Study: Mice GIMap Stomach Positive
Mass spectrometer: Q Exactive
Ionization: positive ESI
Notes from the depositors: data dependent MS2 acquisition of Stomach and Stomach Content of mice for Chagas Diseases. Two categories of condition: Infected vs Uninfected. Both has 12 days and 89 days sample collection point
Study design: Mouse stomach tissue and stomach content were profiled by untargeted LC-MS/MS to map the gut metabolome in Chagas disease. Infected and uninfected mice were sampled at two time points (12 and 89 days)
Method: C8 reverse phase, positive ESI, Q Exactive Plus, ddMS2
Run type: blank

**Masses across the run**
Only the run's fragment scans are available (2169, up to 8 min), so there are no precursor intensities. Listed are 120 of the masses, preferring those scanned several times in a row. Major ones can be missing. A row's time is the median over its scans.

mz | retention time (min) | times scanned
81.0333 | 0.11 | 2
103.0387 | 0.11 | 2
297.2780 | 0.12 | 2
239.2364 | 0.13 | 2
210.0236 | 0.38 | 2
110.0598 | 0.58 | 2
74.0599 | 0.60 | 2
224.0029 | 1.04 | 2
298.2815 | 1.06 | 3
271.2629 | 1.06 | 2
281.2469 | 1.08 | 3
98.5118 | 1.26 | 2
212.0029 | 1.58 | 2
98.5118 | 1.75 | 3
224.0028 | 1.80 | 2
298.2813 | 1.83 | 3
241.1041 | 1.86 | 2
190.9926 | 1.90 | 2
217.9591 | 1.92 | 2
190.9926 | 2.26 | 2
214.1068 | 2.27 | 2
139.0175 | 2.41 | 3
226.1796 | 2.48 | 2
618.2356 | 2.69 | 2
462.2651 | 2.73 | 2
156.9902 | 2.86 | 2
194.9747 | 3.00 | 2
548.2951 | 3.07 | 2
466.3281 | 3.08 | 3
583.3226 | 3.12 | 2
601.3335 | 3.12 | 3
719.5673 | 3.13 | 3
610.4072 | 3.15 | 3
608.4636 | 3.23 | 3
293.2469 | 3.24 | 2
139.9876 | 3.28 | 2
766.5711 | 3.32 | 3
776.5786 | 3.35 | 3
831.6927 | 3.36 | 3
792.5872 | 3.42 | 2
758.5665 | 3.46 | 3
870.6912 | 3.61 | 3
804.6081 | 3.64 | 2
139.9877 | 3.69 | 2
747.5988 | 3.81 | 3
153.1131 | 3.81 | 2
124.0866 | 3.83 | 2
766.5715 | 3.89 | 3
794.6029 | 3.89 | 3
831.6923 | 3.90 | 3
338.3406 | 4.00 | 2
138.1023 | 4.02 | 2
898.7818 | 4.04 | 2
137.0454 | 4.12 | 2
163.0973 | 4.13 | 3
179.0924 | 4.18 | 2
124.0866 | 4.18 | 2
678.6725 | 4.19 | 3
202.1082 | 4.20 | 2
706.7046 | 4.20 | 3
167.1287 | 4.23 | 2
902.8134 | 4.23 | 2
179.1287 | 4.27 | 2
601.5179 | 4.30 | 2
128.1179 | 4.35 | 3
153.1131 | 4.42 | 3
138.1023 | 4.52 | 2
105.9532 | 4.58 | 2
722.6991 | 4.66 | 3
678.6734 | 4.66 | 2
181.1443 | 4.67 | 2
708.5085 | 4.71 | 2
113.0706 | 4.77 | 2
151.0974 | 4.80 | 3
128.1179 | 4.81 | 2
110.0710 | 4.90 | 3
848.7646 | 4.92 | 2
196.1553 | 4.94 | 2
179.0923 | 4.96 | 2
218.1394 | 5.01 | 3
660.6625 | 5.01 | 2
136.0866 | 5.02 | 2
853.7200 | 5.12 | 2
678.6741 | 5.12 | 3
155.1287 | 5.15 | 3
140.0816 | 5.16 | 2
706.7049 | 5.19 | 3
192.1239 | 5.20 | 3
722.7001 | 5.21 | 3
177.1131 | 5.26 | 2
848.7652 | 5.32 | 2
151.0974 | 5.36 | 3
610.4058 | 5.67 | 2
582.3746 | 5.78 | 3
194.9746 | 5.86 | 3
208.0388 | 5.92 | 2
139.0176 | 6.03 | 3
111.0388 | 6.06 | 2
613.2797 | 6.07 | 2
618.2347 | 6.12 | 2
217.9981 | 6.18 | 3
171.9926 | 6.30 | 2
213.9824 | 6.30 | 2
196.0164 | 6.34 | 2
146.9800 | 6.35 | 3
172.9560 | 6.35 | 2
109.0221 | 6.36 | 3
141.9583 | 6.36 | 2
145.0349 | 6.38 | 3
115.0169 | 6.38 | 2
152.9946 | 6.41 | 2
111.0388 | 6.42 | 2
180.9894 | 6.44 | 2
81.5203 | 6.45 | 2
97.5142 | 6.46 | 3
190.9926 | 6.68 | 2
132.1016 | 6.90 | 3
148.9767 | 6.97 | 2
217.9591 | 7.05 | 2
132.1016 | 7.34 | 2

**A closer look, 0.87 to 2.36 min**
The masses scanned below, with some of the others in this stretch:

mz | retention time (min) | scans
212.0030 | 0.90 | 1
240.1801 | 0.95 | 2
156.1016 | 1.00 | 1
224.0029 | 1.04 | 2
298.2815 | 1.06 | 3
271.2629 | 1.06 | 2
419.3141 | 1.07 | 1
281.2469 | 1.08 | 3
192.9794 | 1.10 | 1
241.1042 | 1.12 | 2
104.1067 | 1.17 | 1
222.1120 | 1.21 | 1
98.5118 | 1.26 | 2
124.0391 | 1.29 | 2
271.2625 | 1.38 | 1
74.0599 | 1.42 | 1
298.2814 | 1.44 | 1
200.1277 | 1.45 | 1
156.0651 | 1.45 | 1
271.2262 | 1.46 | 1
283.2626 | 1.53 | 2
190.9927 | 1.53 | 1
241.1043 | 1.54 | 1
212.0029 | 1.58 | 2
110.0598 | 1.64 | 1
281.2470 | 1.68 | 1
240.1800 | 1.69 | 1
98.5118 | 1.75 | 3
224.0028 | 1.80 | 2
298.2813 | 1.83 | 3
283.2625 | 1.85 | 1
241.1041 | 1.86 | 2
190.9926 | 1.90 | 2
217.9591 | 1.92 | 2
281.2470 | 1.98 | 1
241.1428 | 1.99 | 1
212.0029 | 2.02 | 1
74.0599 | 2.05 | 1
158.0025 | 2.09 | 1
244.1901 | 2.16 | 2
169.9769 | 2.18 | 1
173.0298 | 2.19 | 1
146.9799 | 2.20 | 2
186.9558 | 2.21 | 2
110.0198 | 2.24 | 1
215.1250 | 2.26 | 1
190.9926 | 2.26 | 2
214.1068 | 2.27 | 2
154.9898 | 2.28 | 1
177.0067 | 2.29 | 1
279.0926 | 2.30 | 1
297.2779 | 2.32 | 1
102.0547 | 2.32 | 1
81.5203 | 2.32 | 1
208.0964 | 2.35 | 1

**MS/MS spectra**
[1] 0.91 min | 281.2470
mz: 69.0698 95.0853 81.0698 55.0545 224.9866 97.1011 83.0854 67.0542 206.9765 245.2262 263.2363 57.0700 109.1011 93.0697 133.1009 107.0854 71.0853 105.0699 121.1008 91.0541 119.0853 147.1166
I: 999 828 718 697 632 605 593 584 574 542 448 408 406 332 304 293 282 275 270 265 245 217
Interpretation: Level 3: C18H32O2 | [M+H]+ | FA 18:2 or isomer. (fatty acid).
Annotated peaks:
  55.0545 C4H7+
  57.0700 C4H9+
  67.0542 C5H7+
  69.0698 C5H9+
  71.0853 C5H11+
  81.0698 C6H9+
  83.0854 C6H11+
  91.0541 C7H7+
  93.0697 C7H9+
  95.0853 C7H11+
  97.1011 C7H13+
  105.0699 C8H9+
  107.0854 C8H11+
  109.1011 C8H13+
  119.0853 C9H11+
  121.1008 C9H13+
  133.1009 C10H13+
  147.1166 C11H15+
  245.2262 C18H29+ (loss of 2 H2O)
  263.2363 C18H31O+ (loss of H2O)

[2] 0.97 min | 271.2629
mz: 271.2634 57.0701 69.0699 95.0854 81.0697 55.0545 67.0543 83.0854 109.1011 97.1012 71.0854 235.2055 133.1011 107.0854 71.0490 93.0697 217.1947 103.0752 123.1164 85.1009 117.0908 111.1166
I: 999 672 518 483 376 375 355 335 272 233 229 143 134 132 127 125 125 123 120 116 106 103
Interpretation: Ion C17H35O2+, likely [M+H]+ of C17H34O2; structure open. Estimated probability 0.97. Likely class: Fatty Acyls.
Annotated peaks:
  55.0545 C4H7+
  57.0701 C4H9+
  67.0543 C5H7+
  69.0699 C5H9+
  71.0490 C4H7O+
  71.0854 C5H11+
  81.0697 C6H9+
  83.0854 C6H11+
  85.1009 C6H13+
  93.0697 C7H9+
  95.0854 C7H11+
  97.1012 C7H13+
  103.0752 C5H11O2+
  107.0854 C8H11+
  109.1011 C8H13+
  111.1166 C8H15+
  117.0908 C6H13O2+
  123.1164 C9H15+
  271.2634 C17H35O2+ precursor

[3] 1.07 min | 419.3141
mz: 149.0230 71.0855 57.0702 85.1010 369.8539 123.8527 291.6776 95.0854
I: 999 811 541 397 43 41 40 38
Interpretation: Ion formula C26H43O4+; adduct and structure open. Estimated probability 1.00. Likely class: Benzene and substituted derivatives.
Annotated peaks:
  57.0702 C4H9+
  71.0855 C5H11+
  85.1010 C6H13+
  149.0230 C8H5O3+

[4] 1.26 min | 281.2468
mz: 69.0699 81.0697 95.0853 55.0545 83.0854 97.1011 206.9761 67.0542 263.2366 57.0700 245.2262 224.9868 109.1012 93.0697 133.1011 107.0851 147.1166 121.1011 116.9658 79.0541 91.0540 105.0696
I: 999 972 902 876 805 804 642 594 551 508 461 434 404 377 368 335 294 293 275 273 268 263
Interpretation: C18H32O2, [M+H]+: FA 18:2 or an isomer (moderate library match). The chain is known only by its carbons and double bonds. (fatty acid).
Annotated peaks:
  55.0545 C4H7+
  57.0700 C4H9+
  67.0542 C5H7+
  69.0699 C5H9+
  79.0541 C6H7+
  81.0697 C6H9+
  83.0854 C6H11+
  91.0540 C7H7+
  93.0697 C7H9+
  95.0853 C7H11+
  97.1011 C7H13+
  105.0696 C8H9+
  107.0851 C8H11+
  109.1012 C8H13+
  121.1011 C9H13+
  133.1011 C10H13+
  147.1166 C11H15+
  245.2262 C18H29+ (loss of 2 H2O)
  263.2366 C18H31O+ (loss of H2O)

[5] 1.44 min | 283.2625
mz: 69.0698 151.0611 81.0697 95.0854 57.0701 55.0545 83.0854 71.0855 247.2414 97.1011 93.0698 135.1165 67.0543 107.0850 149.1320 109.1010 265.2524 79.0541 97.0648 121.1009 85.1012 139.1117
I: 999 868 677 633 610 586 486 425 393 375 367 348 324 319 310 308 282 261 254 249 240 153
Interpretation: Ion formula C18H35O2+; adduct and structure open. Estimated probability 1.00.
Annotated peaks:
  55.0545 C4H7+
  57.0701 C4H9+
  67.0543 C5H7+
  69.0698 C5H9+
  71.0855 C5H11+
  79.0541 C6H7+
  81.0697 C6H9+
  83.0854 C6H11+
  85.1012 C6H13+
  93.0698 C7H9+
  95.0854 C7H11+
  97.0648 C6H9O+
  97.1011 C7H13+
  107.0850 C8H11+
  109.1010 C8H13+
  121.1009 C9H13+
  135.1165 C10H15+
  139.1117 C9H15O+
  149.1320 C11H17+
  247.2414 C18H31+ (loss of 2 H2O)
  265.2524 C18H33O+ (loss of H2O)

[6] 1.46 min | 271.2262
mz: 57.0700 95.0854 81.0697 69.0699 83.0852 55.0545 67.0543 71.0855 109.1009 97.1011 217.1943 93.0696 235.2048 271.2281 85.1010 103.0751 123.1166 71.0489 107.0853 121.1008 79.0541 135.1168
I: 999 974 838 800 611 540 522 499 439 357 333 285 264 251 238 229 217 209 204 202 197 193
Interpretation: Ion formula C16H31O3+; adduct and structure open. Estimated probability 0.99.
Annotated peaks:
  55.0545 C4H7+
  57.0700 C4H9+
  67.0543 C5H7+
  69.0699 C5H9+
  71.0489 C4H7O+
  71.0855 C5H11+
  79.0541 C6H7+
  81.0697 C6H9+
  83.0852 C6H11+
  85.1010 C6H13+
  93.0696 C7H9+
  95.0854 C7H11+
  97.1011 C7H13+
  103.0751 C5H11O2+
  107.0853 C8H11+
  109.1009 C8H13+
  121.1008 C9H13+
  123.1166 C9H15+
  135.1168 C10H15+
  217.1943 C16H25+ (loss of 3 H2O)
  235.2048 C16H27O+ (loss of 2 H2O)
  271.2281 C16H31O3+ precursor

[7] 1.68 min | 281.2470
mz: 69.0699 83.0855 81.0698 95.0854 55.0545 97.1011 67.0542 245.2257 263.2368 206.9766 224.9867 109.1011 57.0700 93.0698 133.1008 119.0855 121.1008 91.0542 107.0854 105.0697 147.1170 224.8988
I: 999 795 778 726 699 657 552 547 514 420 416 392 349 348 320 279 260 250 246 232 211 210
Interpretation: Ion formula C18H33O2+; adduct and structure open. Estimated probability 1.00. Likely class: Fatty Acyls.
Annotated peaks:
  55.0545 C4H7+
  57.0700 C4H9+
  67.0542 C5H7+
  69.0699 C5H9+
  81.0698 C6H9+
  83.0855 C6H11+
  91.0542 C7H7+
  93.0698 C7H9+
  95.0854 C7H11+
  97.1011 C7H13+
  105.0697 C8H9+
  107.0854 C8H11+
  109.1011 C8H13+
  119.0855 C9H11+
  121.1008 C9H13+
  133.1008 C10H13+
  147.1170 C11H15+
  245.2257 C18H29+ (loss of 2 H2O)
  263.2368 C18H31O+ (loss of H2O)

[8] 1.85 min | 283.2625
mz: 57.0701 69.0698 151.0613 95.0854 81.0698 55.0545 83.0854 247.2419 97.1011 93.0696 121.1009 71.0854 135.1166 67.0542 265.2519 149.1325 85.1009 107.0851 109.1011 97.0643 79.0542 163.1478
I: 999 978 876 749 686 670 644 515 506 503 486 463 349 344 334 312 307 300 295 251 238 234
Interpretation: C18H34O2, seen as [M+H]+: FA 18:1. Class: fatty acid.
Annotated peaks:
  55.0545 C4H7+
  57.0701 C4H9+
  67.0542 C5H7+
  69.0698 C5H9+
  71.0854 C5H11+
  79.0542 C6H7+
  81.0698 C6H9+
  83.0854 C6H11+
  85.1009 C6H13+
  93.0696 C7H9+
  95.0854 C7H11+
  97.0643 C6H9O+
  97.1011 C7H13+
  107.0851 C8H11+
  109.1011 C8H13+
  121.1009 C9H13+
  135.1166 C10H15+
  149.1325 C11H17+
  247.2419 C18H31+ (loss of 2 H2O)
  265.2519 C18H33O+ (loss of H2O)

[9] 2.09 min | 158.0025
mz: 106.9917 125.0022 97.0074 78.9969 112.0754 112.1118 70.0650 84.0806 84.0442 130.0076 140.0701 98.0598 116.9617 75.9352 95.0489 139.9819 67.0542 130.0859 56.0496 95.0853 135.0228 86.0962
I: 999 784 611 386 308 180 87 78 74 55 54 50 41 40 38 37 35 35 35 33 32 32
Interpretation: Formula: undetermined. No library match.

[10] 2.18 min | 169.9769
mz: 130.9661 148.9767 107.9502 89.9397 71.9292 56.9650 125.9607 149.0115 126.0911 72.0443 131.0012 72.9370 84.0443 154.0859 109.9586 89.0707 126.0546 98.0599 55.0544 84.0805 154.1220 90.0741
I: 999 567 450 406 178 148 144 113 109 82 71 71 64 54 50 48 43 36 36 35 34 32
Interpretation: Reads as inorganic or metal-containing ion. Estimated probability 0.80.

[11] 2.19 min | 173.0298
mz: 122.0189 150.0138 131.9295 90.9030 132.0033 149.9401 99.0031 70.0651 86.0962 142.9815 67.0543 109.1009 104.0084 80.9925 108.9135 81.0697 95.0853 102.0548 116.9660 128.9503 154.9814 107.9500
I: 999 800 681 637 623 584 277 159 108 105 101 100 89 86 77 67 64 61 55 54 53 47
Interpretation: Fragments with one fitting formula: 102.0548 C4H8NO2+. Formula: undetermined. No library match.

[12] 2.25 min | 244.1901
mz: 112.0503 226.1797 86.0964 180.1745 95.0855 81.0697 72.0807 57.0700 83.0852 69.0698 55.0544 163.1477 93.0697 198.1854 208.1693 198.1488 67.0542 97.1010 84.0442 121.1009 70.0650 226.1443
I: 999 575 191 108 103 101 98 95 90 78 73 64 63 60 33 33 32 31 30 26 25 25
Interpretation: Ion C13H26NO3+, likely [M+H]+ of C13H25NO3; structure open. Estimated probability 0.81.
Annotated peaks:
  55.0544 C4H7+
  57.0700 C4H9+
  69.0698 C5H9+
  72.0807 C4H10N+
  81.0697 C6H9+
  83.0852 C6H11+
  86.0964 C5H12N+
  93.0697 C7H9+
  95.0855 C7H11+
  163.1477 C12H19+
  180.1745 C12H22N+ (loss of CH2O2 + H2O)
  198.1854 C12H24NO+ (loss of CH2O2)
  226.1797 C13H24NO2+ (loss of H2O)

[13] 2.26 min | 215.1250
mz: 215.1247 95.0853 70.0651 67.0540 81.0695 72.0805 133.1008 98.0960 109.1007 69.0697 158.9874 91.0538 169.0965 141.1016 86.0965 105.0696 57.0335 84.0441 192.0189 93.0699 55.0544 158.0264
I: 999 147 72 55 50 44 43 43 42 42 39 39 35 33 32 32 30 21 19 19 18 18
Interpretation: Fragments with one fitting formula: 169.0965 C8H13N2O2+, 141.1016 C7H13N2O+, 98.0960 C6H12N+, 86.0965 C5H12N+, 72.0805 C4H10N+, 70.0651 C4H8N+. Formula: undetermined. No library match.

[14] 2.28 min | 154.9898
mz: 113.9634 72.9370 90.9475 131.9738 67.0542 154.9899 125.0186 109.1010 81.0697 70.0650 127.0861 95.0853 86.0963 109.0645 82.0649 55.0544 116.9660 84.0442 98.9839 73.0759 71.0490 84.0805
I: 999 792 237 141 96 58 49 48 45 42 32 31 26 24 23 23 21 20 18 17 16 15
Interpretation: Reads as inorganic or metal-containing ion. Estimated probability 0.80.

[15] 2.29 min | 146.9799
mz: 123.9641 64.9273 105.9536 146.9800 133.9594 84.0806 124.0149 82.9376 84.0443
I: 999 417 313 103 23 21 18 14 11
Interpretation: Reads as inorganic or metal-containing ion. Estimated probability 0.80.

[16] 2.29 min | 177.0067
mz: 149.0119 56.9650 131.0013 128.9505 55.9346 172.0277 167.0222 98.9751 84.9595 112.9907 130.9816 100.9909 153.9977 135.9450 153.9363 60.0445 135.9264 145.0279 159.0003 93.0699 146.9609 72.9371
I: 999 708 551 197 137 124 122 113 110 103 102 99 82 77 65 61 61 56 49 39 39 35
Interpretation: Reads as inorganic or metal-containing ion. Estimated probability 0.80.

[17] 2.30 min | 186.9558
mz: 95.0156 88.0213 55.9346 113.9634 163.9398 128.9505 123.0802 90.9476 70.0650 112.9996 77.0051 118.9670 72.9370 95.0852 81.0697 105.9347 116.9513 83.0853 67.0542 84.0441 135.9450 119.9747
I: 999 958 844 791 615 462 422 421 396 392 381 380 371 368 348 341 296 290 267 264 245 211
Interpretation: Reads as inorganic or metal-containing ion. A better scan would help confirm this. Estimated probability 0.78.

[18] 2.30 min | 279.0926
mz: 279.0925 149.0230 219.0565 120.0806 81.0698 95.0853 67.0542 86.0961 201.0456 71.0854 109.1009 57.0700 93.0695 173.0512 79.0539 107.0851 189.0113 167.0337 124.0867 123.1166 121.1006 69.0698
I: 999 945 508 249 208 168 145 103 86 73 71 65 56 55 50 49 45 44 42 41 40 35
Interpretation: Fragments with one fitting formula: 120.0806 C8H10N+, 86.0961 C5H12N+, 79.0539 C6H7+, 71.0854 C5H11+, 67.0542 C5H7+, 57.0700 C4H9+. Formula: undetermined. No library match.

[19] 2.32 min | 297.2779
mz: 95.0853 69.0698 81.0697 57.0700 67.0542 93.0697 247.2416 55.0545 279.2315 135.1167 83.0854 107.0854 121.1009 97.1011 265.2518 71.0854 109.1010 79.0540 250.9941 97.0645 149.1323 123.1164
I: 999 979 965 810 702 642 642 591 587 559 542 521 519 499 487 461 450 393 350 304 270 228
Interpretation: Tentatively the lipid FA 18:1 methyl ester (C19H36O2, [M+H]+). Estimated probability 0.64.
Annotated peaks:
  55.0545 C4H7+
  57.0700 C4H9+
  67.0542 C5H7+
  69.0698 C5H9+
  71.0854 C5H11+
  79.0540 C6H7+
  81.0697 C6H9+
  83.0854 C6H11+
  93.0697 C7H9+
  95.0853 C7H11+
  97.0645 C6H9O+
  97.1011 C7H13+
  107.0854 C8H11+
  109.1010 C8H13+
  121.1009 C9H13+
  123.1164 C9H15+
  135.1167 C10H15+
  149.1323 C11H17+
  247.2416 C18H31+
  265.2518 C18H33O+ (loss of CH4O)

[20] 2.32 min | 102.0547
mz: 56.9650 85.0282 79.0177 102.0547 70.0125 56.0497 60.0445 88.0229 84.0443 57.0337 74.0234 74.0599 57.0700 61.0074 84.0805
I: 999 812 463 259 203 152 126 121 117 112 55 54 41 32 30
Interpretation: Best ion formula, uncertain: C4H8NO2+. Some main peaks are unassigned, so the spectrum may be mixed.

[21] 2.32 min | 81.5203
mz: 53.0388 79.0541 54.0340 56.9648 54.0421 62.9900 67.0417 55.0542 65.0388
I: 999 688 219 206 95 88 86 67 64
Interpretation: Formula: undetermined. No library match.

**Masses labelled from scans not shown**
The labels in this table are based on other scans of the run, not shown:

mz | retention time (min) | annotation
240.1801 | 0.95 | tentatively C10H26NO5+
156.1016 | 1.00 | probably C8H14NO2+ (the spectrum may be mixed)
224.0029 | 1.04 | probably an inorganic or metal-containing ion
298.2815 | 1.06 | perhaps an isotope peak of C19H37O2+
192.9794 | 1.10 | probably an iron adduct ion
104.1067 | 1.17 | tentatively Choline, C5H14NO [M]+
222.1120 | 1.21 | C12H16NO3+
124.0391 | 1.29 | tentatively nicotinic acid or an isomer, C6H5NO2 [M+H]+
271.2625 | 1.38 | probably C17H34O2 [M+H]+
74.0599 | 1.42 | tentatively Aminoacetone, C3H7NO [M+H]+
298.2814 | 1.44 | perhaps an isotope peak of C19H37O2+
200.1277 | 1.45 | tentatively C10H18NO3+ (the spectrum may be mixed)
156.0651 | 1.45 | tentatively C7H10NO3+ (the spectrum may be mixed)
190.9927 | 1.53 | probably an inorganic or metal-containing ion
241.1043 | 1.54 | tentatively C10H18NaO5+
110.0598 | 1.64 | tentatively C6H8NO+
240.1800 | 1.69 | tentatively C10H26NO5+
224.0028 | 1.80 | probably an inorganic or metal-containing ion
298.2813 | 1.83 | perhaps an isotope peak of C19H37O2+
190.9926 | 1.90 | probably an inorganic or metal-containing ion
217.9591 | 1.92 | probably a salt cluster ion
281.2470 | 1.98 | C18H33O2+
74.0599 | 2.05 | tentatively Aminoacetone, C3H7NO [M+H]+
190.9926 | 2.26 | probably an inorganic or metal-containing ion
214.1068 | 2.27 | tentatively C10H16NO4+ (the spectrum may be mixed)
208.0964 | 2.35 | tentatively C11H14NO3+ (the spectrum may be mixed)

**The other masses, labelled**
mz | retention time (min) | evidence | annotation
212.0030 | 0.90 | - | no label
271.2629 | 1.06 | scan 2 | probably C17H34O2 [M+H]+
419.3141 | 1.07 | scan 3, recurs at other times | C26H43O4+ (perhaps background, or a peak's tail)
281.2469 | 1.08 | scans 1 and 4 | tentatively FA 18:2 or an isomer, C18H32O2 [M+H]+
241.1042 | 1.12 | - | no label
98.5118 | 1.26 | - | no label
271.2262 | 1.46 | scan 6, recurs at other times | C16H31O3+ (perhaps background, or a peak's tail)
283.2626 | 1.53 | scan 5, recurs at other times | C18H35O2+ (perhaps background, or a peak's tail)
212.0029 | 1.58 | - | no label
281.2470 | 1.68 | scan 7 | C18H33O2+
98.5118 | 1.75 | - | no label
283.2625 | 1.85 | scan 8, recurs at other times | putatively FA 18:1, C18H34O2 [M+H]+ (perhaps background, or a peak's tail)
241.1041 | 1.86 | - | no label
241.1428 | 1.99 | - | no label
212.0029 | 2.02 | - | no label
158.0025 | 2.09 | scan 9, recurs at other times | no label (perhaps background, or a peak's tail)
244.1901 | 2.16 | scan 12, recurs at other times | probably C13H25NO3 [M+H]+ (perhaps background, or a peak's tail)
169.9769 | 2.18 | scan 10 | probably an inorganic or metal-containing ion
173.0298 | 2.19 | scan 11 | no label
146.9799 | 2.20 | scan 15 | probably an inorganic or metal-containing ion
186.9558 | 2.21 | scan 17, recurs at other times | probably an inorganic or metal-containing ion (perhaps background, or a peak's tail)
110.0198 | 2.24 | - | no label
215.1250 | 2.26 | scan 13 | no label
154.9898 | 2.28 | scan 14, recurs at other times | probably an inorganic or metal-containing ion (perhaps background, or a peak's tail)
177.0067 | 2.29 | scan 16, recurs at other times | probably an inorganic or metal-containing ion (perhaps background, or a peak's tail)
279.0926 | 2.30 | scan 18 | no label
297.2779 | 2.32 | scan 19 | tentatively FA 18:1 methyl ester, C19H36O2 [M+H]+
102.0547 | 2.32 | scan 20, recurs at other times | tentatively C4H8NO2+ (the spectrum may be mixed) (perhaps background, or a peak's tail)
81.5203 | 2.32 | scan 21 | no label